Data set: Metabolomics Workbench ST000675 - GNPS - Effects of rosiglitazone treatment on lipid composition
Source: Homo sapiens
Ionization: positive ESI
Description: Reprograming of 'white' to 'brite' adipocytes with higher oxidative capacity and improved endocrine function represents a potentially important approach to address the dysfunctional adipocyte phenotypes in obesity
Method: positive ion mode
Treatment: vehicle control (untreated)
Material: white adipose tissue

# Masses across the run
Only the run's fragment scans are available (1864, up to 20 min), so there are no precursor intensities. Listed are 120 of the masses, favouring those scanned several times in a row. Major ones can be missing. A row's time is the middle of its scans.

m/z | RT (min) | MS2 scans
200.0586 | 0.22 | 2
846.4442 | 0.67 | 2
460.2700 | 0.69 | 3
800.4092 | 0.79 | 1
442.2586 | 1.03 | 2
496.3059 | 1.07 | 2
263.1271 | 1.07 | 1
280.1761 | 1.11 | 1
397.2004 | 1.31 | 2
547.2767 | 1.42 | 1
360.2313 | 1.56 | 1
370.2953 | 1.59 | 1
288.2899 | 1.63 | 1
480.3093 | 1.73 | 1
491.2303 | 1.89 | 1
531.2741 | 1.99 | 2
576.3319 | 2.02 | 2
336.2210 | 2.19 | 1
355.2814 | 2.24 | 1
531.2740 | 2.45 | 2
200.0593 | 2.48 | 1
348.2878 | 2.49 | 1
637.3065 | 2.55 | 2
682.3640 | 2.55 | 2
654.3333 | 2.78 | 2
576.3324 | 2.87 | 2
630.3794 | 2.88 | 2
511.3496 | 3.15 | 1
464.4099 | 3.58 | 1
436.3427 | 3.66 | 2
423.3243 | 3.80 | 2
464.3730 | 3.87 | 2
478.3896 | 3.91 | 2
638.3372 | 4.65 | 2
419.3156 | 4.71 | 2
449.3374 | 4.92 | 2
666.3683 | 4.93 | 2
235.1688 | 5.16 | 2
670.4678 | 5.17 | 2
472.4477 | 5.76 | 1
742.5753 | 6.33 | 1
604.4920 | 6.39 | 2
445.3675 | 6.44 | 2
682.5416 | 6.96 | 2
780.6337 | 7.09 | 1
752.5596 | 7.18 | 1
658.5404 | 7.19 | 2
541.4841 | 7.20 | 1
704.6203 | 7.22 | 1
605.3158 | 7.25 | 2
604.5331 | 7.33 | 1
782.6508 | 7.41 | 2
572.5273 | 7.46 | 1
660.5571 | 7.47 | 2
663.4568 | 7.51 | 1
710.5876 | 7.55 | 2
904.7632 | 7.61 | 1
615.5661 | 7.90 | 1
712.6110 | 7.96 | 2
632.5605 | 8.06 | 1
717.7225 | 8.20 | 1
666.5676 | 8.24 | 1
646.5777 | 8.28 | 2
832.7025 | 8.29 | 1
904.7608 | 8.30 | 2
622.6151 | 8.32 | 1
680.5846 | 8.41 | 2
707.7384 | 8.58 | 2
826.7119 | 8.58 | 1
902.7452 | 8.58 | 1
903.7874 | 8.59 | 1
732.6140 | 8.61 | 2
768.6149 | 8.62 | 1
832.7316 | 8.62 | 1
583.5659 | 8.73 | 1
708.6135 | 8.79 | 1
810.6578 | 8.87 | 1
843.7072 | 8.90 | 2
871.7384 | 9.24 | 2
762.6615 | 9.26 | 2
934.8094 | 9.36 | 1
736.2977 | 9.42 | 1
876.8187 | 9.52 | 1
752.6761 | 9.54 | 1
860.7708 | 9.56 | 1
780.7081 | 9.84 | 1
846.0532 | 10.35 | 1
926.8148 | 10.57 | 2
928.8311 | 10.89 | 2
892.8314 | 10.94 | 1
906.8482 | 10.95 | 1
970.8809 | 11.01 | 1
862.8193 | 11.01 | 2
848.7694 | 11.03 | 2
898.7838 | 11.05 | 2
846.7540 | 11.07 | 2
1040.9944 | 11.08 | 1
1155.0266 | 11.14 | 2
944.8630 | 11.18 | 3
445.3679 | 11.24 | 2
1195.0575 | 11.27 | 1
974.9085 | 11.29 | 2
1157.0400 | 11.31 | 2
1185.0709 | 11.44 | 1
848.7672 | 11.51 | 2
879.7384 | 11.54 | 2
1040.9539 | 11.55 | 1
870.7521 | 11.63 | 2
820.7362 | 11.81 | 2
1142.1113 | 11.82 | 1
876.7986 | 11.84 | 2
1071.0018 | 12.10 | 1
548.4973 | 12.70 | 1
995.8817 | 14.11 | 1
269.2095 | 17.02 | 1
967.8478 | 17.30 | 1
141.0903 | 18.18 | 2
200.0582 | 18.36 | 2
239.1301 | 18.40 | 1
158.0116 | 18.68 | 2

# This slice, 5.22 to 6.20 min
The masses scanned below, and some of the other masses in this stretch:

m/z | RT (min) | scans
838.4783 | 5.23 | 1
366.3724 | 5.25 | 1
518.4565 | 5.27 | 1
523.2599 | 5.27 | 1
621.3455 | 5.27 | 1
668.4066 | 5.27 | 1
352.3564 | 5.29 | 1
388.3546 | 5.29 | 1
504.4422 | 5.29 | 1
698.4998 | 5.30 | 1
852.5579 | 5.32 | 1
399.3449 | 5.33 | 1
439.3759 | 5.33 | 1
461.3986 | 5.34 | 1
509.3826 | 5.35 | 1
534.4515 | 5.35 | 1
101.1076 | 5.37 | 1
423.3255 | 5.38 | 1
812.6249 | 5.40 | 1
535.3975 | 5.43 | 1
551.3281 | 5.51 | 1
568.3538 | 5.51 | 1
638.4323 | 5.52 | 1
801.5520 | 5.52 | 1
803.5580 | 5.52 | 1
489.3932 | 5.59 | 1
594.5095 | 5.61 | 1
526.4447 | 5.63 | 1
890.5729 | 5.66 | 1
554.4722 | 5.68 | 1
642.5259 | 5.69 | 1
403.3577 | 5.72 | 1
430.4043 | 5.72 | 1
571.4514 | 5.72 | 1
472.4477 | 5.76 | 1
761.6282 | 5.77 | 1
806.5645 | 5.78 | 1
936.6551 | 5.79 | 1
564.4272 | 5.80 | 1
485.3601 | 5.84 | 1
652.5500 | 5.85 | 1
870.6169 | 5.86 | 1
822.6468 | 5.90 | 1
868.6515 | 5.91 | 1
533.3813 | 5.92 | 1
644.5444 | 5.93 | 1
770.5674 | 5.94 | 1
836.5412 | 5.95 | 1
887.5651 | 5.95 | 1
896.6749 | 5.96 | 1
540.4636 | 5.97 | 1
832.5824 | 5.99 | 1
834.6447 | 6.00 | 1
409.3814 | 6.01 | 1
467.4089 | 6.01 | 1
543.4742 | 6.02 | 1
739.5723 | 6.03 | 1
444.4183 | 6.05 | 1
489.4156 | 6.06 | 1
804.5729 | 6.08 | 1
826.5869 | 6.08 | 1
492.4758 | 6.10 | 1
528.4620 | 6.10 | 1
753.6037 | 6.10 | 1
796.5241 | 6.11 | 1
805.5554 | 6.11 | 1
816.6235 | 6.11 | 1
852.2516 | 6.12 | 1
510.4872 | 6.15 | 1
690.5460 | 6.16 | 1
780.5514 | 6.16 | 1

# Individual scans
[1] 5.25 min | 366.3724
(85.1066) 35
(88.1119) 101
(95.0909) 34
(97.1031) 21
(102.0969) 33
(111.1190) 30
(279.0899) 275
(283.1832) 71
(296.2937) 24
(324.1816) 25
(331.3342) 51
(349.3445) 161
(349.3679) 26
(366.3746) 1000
Losses from the precursor: NH3 to 349.3445, H2O + NH3 to 331.3342. Fragments with one fitting formula: 88.1119 C5H14N+. No confident formula. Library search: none.

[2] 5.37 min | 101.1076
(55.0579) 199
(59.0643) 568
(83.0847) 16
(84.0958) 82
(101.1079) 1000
C5H13N2+; most likely C5H12N2 as [M+H]+. No structure assigned.

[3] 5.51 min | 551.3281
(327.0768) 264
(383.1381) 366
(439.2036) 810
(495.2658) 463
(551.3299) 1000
Tentatively bis(2,4-ditert-butylphenyl) phenyl phosphate, CC(C)(C)c1ccc(OP(=O)(Oc2ccccc2)Oc2ccc(C(C)(C)C)cc2C(C)(C)C)c(C(C)(C)C)c1 (C34H47O4P, [M+H]+). Likely class: Organic phosphoric acids and derivatives.
Peak assignments: 551.3299 precursor; 495.2658 C30H40O4P+ (C4H8 lost); 439.2036 C26H32O4P+; 383.1381 C22H24O4P+; 327.0768 C18H16O4P+
Candidates for C34H47O4P [M+H]+, with the chance of each: bis(2,4-ditert-butylphenyl) phenyl phosphate, CC(C)(C)c1ccc(OP(=O)(Oc2ccccc2)Oc2ccc(C(C)(C)C)cc2C(C)(C)C)c(C(C)(C)C)c1, p=0.55; something else, p=0.45

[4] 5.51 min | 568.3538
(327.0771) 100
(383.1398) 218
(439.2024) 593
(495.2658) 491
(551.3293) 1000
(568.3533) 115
Elutes with scan 3, and the two masses fit one molecule, C34H47O4P, as [M+H]+ there and [M+NH4]+ here. That would make the ion C34H51NO4P+.
Peak assignments: 568.3533 precursor; 551.3293 C34H48O4P+ (NH3 lost); 495.2658 C30H40O4P+ (C4H11N lost); 439.2024 C26H32O4P+; 383.1398 C22H24O4P+; 327.0771 C18H16O4P+
Candidates for C34H47O4P [M+NH4]+, with the chance of each: bis(2,4-ditert-butylphenyl) phenyl phosphate, CC(C)(C)c1ccc(OP(=O)(Oc2ccccc2)Oc2ccc(C(C)(C)C)cc2C(C)(C)C)c(C(C)(C)C)c1, p=0.22; CC(C)(C)c1ccc(OP(=O)(Oc2ccc(C(C)(C)C)cc2)Oc2ccc(C(C)(C)C)cc2C(C)(C)C)cc1 (in silico), p=0.12; something else, p=0.66

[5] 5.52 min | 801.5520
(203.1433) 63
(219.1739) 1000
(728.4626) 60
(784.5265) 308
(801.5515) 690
Tentatively Irganox 3114, CC(C)(C)c1cc(Cn2c(=O)n(Cc3cc(C(C)(C)C)c(O)c(C(C)(C)C)c3)c(=O)n(Cc3cc(C(C)(C)C)c(O)c(C(C)(C)C)c3)c2=O)cc(C(C)(C)C)c1O (C48H69N3O6, [M+NH4]+). Likely class: Benzene and substituted derivatives.
Peak assignments: 801.5515 precursor; 784.5265 C48H70N3O6+ (NH3 lost); 728.4626 C44H62N3O6+ (C4H11N lost); 219.1739 C15H23O+; 203.1433 C14H19O+
Candidates for C48H69N3O6 [M+NH4]+, with the chance of each: Irganox 3114, CC(C)(C)c1cc(Cn2c(=O)n(Cc3cc(C(C)(C)C)c(O)c(C(C)(C)C)c3)c(=O)n(Cc3cc(C(C)(C)C)c(O)c(C(C)(C)C)c3)c2=O)cc(C(C)(C)C)c1O, p=0.66; something else, p=0.34

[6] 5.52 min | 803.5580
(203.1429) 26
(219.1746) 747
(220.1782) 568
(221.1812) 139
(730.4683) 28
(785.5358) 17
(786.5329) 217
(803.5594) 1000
Tentatively Irganox 3114, CC(C)(C)c1cc(Cn2c(=O)n(Cc3cc(C(C)(C)C)c(O)c(C(C)(C)C)c3)c(=O)n(Cc3cc(C(C)(C)C)c(O)c(C(C)(C)C)c3)c2=O)cc(C(C)(C)C)c1O (C48H69N3O6, [M+NH4]+). Likely class: Benzene and substituted derivatives. The selected precursor is its M+2 isotope peak.

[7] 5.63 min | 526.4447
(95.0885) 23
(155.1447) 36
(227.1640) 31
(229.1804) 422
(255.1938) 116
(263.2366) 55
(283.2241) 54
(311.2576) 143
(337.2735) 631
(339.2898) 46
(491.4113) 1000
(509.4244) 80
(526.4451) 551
diacylglycerol; DG 10:0_18:2; C31H56O5; [M+NH4]+. Chain lengths come from the fragments; sn-positions and double-bond positions are open.
Peak assignments: 526.4451 precursor; 491.4113 C31H55O4+ (H2O + NH3 lost); 339.2898 C21H39O3+; 337.2735 C21H37O3+; 311.2576 C19H35O3+; 263.2366 C18H31O+; 255.1938 C15H27O3+; 229.1804 C13H25O3+

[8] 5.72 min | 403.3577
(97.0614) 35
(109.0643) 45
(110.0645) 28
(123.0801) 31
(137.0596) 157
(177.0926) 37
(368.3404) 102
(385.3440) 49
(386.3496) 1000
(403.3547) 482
Best ion formula, uncertain: C27H47O2+. This scan alone may not settle the call. Some main peaks are unassigned, so the spectrum may be mixed.

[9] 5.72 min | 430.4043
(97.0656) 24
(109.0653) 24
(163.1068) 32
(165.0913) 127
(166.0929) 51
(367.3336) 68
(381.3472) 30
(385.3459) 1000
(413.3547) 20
Best ion formula, uncertain: C29H52NO+.
Peak assignments: 385.3459 C27H45O+ (C2H7N lost); 367.3336 C27H43+

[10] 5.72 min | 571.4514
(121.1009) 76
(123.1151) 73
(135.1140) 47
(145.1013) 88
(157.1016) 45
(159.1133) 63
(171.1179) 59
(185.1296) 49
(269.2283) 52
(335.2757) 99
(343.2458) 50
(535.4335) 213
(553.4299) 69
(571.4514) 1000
Best ion formula, uncertain: C40H59O2+.
Peak assignments: 571.4514 precursor; 535.4335 C40H55+ (2 H2O lost); 335.2757 C25H35+; 269.2283 C20H29+; 171.1179 C13H15+; 157.1016 C12H13+; 145.1013 C11H13+; 121.1009 C9H13+

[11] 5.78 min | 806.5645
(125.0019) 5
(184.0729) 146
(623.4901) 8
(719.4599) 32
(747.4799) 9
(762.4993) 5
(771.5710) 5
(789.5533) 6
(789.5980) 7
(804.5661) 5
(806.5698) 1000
Lipid: PC 38:6 (C46H80NO8P, [M+H]+). Sum composition; the individual chains are not resolved.
Peak assignments: 719.4599 C41H68O8P+ (C5H13N lost); 184.0729 C5H15NO4P+

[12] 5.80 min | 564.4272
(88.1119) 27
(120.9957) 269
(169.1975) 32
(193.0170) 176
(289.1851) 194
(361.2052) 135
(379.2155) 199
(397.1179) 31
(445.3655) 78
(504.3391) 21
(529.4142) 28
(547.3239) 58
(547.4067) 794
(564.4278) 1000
Tentatively Propanoic acid, 3,3'-sulfonylbis-, didodecyl ester, CCCCCCCCCCCCOC(=O)CCS(=O)(=O)CCC(=O)OCCCCCCCCCCCC or a related isomer (C30H58O6S, [M+NH4]+).
Peak assignments: 564.4278 precursor; 547.4067 C30H59O6S+ (NH3 lost); 445.3655 C29H49O3+; 379.2155 C18H35O6S+; 289.1851 C15H29O3S+; 193.0170 C6H9O5S+; 120.9957 C3H5O3S+

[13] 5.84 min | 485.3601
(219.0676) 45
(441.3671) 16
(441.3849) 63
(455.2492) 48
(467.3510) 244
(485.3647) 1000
Losses from the precursor: H2O to 467.3510. Tentative formulas, best first: C26H49N2O6+, score 0.26. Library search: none.

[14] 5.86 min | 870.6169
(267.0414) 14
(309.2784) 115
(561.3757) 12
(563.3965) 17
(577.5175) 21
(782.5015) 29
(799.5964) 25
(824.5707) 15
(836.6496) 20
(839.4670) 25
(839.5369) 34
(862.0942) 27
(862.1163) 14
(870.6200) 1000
Best ion formula, uncertain: C48H89NO10P+. This scan alone may not settle the call.

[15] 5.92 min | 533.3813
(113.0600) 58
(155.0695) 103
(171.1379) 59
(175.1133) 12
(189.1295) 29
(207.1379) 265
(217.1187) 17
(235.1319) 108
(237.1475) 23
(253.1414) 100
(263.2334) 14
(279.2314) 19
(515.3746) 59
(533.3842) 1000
Composition C32H53O6+; not identified further.
Peak assignments: 533.3842 precursor; 515.3746 C32H51O5+ (H2O lost); 279.2314 C18H31O2+; 237.1475 C14H21O3+; 235.1319 C14H19O3+; 207.1379 C13H19O2+; 171.1379 C10H19O2+; 155.0695 C8H11O3+; 113.0600 C6H9O2+

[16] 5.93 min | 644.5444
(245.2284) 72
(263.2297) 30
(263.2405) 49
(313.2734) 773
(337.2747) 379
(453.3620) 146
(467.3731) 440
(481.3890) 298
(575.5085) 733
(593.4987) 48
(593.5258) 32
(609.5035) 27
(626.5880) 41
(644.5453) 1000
Best ion formula, uncertain: C37H74NO7+.
Peak assignments: 644.5453 precursor; 337.2747 C21H37O3+; 313.2734 C19H37O3+

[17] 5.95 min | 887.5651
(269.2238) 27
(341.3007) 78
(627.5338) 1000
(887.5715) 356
Tentatively the lipid PI 38:4 (C47H83O13P, [M+H]+).
Peak assignments: 887.5715 precursor; 627.5338 C41H71O4+

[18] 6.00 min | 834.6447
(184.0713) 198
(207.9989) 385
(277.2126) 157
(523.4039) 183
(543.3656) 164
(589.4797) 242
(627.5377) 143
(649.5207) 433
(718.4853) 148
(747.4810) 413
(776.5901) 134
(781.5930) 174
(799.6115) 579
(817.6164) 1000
Losses from the precursor: NH3 to 817.6164, H2O + NH3 to 799.6115. No confident formula. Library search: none.

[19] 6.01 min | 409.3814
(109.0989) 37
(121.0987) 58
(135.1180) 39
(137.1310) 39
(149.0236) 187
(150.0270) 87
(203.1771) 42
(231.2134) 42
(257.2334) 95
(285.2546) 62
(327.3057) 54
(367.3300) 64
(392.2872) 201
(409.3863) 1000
Best ion formula, uncertain: C30H49+. Possibly formed in the source.

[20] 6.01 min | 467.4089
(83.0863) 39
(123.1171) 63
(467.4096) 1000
Best ion formula, uncertain: C29H55O4+. Another ion of the same compound would help confirm this.
Peak assignments: 467.4096 precursor; 123.1171 C9H15+; 83.0863 C6H11+

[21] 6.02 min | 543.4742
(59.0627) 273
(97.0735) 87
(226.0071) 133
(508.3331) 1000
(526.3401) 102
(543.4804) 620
Composition C31H63N2O5+; not identified further. Another ion of the same compound would help confirm this.

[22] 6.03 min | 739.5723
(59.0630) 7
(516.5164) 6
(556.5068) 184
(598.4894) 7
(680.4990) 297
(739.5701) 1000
C40H81N2NaO6P+; most likely C40H81N2O6P as [M+Na]+. No structure assigned. Likely class: Sphingolipids.
Peak assignments: 739.5701 precursor; 680.4990 C37H72NNaO6P+ (C3H9N lost)

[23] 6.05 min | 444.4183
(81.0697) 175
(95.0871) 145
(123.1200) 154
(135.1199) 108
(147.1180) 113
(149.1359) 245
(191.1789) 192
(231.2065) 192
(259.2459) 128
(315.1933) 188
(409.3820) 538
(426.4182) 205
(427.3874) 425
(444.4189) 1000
Best ion formula, uncertain: C30H54NO+.

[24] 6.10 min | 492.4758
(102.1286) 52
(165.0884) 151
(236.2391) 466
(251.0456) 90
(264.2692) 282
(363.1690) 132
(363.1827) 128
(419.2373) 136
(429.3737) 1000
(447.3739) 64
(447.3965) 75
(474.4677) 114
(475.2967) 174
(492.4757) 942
Composition C32H62NO2+; not identified further.

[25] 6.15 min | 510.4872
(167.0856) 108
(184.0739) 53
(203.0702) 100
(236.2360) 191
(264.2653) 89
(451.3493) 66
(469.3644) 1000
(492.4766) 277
Composition C32H64NO3+; not identified further. Some main peaks are unassigned, so the spectrum may be mixed.

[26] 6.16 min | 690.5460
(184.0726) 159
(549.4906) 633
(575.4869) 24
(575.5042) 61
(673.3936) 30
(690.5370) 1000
Tentative formulas, best first: C38H77NO7P+, score 0.35; C45H72NO4+, score 0.16. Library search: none.

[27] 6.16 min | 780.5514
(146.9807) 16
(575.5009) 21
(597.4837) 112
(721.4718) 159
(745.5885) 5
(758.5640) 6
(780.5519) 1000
Composition C42H80NNaO8P+; not identified further.

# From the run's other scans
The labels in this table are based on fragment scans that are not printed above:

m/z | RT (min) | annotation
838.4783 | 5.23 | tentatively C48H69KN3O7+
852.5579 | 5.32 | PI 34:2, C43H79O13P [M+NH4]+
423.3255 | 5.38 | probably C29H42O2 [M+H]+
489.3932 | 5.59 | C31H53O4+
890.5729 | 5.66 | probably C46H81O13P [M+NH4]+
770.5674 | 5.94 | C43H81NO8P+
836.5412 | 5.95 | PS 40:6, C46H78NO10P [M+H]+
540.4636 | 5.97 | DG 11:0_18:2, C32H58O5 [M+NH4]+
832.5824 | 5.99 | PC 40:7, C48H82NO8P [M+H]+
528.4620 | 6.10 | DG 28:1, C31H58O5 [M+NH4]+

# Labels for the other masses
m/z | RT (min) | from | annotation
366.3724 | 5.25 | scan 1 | unlabelled
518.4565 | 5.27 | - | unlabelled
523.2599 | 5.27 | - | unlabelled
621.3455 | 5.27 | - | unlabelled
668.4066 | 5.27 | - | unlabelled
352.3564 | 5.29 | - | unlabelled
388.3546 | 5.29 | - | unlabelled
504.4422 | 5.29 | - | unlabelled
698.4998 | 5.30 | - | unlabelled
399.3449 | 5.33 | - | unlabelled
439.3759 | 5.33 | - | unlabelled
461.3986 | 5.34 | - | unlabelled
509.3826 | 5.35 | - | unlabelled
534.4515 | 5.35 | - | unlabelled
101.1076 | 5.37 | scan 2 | probably C5H12N2 [M+H]+
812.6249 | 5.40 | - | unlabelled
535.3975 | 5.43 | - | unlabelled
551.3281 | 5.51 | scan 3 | tentatively bis(2,4-ditert-butylphenyl) phenyl phosphate, C34H47O4P [M+H]+, usually a lab contaminant
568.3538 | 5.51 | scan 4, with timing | probably [M+NH4]+ of the molecule that gives 551.3281 (tentatively bis(2,4-ditert-butylphenyl) phenyl phosphate), usually a lab contaminant
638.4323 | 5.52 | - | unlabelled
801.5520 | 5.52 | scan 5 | tentatively Irganox 3114, C48H69N3O6 [M+NH4]+, usually a lab contaminant
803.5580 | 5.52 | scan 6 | perhaps an isotope peak of C48H73N4O6+
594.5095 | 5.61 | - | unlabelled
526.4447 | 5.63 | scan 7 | DG 10:0_18:2, C31H56O5 [M+NH4]+
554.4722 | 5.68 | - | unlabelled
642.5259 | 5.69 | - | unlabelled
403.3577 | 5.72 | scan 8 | tentatively C27H47O2+ (the spectrum may be mixed)
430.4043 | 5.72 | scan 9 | tentatively C29H52NO+
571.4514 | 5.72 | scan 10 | tentatively C40H59O2+
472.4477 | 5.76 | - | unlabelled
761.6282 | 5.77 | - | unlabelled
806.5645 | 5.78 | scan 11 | PC 38:6, C46H80NO8P [M+H]+
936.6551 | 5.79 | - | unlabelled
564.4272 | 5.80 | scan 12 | tentatively Propanoic acid, 3,3'-sulfonylbis-, didodecyl ester or an isomer, C30H58O6S [M+NH4]+, usually a lab contaminant
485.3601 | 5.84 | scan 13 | unlabelled
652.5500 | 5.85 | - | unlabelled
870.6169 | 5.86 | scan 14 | tentatively C48H89NO10P+
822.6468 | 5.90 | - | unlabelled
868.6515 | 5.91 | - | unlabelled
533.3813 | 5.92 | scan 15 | C32H53O6+
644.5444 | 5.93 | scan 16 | tentatively C37H74NO7+
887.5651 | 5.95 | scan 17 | tentatively PI 38:4, C47H83O13P [M+H]+
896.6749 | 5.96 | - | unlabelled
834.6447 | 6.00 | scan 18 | unlabelled
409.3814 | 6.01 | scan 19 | tentatively C30H49+
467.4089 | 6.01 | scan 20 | tentatively C29H55O4+
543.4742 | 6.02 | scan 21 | probably C31H63N2O5+
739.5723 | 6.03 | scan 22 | probably C40H81N2O6P [M+Na]+
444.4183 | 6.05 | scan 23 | tentatively C30H54NO+
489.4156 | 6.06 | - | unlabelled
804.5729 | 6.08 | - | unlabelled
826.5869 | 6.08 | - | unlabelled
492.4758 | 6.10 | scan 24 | probably C32H62NO2+
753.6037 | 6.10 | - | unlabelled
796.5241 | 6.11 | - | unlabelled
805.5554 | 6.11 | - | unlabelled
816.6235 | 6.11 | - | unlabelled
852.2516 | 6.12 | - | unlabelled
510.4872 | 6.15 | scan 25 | probably C32H64NO3+ (the spectrum may be mixed)
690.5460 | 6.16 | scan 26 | unlabelled
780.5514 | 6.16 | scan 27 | probably C42H80NNaO8P+

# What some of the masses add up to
- At 5.51 min, 2 masses probably come from one molecule, tentatively bis(2,4-ditert-butylphenyl) phenyl phosphate (C34H47O4P), usually a lab contaminant: 551.3281 [M+H]+ and 568.3538 [M+NH4]+.